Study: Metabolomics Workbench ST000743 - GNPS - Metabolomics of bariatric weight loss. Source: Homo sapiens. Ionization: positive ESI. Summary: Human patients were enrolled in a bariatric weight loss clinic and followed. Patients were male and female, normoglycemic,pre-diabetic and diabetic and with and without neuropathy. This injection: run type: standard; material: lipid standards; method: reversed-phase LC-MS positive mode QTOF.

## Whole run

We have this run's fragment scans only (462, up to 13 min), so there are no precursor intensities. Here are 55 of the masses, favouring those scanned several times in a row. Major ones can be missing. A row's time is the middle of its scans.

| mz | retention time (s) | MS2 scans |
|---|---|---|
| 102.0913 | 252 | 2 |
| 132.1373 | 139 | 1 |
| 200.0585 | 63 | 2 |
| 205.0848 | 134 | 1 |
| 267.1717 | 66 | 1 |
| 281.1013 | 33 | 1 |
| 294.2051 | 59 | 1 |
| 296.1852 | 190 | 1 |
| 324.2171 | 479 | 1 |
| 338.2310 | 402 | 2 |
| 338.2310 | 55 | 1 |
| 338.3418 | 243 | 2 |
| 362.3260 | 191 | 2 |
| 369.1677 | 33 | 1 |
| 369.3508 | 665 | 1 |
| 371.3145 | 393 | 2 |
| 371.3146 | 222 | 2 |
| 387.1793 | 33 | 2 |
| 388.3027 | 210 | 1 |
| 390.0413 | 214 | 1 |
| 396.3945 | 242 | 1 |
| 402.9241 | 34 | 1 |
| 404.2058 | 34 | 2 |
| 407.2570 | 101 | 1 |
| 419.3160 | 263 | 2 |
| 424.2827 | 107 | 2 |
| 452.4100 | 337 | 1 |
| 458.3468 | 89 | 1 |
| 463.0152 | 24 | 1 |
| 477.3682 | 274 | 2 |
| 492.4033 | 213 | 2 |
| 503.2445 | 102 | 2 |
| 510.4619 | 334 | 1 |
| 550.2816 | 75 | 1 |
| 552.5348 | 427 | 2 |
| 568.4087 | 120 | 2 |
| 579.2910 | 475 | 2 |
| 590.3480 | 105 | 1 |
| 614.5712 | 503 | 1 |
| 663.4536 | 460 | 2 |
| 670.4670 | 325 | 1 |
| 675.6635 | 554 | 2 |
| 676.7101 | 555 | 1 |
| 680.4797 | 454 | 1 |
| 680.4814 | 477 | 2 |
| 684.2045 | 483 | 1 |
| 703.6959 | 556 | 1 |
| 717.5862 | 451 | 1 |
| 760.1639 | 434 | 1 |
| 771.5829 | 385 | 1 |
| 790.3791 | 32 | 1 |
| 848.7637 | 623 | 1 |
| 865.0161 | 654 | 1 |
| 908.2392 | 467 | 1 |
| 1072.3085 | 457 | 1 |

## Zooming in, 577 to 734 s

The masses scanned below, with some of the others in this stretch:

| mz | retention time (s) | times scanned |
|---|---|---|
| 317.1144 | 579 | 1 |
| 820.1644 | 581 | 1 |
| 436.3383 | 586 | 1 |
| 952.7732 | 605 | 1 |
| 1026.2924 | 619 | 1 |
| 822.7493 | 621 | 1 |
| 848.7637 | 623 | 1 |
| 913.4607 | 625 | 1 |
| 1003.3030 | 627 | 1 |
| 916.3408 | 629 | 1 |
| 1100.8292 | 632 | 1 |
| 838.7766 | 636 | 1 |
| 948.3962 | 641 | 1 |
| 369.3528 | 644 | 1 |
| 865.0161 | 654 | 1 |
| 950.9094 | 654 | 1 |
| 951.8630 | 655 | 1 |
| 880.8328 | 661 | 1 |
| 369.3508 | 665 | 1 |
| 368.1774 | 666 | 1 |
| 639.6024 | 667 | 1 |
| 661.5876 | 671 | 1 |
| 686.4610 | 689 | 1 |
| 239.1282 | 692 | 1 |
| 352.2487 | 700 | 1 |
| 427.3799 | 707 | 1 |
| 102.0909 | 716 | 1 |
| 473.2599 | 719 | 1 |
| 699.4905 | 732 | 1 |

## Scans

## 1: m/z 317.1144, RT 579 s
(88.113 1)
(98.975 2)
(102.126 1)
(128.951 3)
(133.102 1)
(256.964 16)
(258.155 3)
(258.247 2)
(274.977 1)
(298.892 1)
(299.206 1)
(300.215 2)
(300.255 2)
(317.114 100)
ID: Fragments with one fitting formula: 102.126 C6H16N+, 88.113 C5H14N+.

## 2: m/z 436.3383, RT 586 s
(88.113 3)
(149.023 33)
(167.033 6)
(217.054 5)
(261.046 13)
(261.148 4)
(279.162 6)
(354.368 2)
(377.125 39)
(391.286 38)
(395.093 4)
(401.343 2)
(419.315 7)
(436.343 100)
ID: Losses from the precursor: NH3 to 419.315. Fragments with one fitting formula: 88.113 C5H14N+.

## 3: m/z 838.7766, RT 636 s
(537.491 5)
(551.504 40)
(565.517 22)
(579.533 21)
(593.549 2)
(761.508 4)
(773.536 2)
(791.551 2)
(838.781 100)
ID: Ion C52H104NO6+, likely [M+NH4]+ of C52H100O6; structure open. (p = 1.00). Class: Glycerolipids.
Annotated peaks: 537.491 = C34H65O4+; 551.504 = C35H67O4+; 565.517 = C36H69O4+; 579.533 = C37H71O4+; 838.781 = C52H104NO6+ (precursor)

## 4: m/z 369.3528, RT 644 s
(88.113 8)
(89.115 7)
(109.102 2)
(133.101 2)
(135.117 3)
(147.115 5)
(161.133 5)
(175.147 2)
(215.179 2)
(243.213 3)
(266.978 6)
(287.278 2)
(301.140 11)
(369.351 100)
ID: Ion formula C27H45+; adduct and structure open.

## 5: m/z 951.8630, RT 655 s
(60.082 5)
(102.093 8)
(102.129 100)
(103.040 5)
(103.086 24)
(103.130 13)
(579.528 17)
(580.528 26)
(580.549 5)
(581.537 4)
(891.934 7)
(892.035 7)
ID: Fragments with one fitting formula: 103.086 C4H11N2O+, 102.129 C6H16N+, 60.082 C3H10N+.

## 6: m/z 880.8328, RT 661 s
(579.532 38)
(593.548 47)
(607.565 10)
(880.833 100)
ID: Ion C55H110NO6+, likely [M+NH4]+ of C55H106O6; structure open. (p = 1.00). Class: Glycerolipids.
Annotated peaks: 579.532 = C37H71O4+; 593.548 = C38H73O4+; 607.565 = C39H75O4+; 880.833 = C55H110NO6+ (precursor)

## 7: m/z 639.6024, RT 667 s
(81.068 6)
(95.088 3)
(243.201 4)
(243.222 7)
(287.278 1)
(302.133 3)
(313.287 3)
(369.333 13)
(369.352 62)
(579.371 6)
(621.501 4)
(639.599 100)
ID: Ranked ion formulas (unconfirmed): C44H79O2+, score 0.15.

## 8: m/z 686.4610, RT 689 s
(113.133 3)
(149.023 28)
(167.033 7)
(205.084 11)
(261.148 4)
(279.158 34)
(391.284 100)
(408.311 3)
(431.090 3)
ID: Ranked ion formulas (unconfirmed): C40H64NO8+, score 0.17.

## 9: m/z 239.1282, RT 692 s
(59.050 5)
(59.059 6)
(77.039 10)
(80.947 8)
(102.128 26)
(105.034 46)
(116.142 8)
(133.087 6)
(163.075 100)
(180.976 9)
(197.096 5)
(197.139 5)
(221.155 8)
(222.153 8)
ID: Fragments with one fitting formula: 102.128 C6H16N+, 77.039 C6H5+, 59.059 C2H7N2+.

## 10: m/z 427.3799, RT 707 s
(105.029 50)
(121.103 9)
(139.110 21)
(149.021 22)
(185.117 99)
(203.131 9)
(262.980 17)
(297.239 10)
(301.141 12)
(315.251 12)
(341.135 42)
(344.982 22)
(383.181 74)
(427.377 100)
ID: Ion formula C26H51O4+; adduct and structure open. This scan alone may not settle the call.

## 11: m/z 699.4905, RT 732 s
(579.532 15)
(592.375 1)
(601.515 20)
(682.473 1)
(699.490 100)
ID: Ion C37H73NaO8P+, likely [M+Na]+ of C37H73O8P; structure open. (p = 0.91). Class: Glycerophospholipids. This scan alone may not settle the call.
Annotated peaks: 579.532 = C35H72NaO4+; 601.515 = C37H70NaO4+ (H3PO4 lost); 699.490 = C37H73NaO8P+ (precursor)

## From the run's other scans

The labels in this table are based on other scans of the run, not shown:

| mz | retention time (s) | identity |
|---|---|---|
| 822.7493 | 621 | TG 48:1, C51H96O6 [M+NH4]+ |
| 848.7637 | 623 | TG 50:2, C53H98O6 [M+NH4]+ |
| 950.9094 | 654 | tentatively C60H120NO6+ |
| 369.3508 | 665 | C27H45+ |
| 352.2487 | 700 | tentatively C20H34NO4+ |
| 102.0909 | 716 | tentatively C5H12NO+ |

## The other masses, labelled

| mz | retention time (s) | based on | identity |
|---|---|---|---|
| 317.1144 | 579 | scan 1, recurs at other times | unassigned (perhaps background, or a peak's tail) |
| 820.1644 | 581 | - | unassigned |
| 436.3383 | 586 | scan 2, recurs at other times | unassigned (perhaps background, or a peak's tail) |
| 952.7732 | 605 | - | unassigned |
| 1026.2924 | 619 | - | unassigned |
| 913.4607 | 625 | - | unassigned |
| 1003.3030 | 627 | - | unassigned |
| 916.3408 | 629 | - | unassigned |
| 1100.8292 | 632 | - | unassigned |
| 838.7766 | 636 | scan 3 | probably C52H100O6 [M+NH4]+ |
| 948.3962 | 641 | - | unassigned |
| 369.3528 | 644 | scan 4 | probably C27H45+ |
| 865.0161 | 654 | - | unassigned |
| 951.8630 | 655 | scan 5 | unassigned |
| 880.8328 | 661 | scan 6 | probably C55H106O6 [M+NH4]+ |
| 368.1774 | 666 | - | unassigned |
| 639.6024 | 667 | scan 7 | unassigned |
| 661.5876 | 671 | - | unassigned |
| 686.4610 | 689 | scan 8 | unassigned |
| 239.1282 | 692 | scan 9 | unassigned |
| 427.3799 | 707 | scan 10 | probably C26H51O4+ |
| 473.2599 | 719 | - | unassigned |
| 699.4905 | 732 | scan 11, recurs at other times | probably C37H73O8P [M+Na]+ (perhaps background, or a peak's tail) |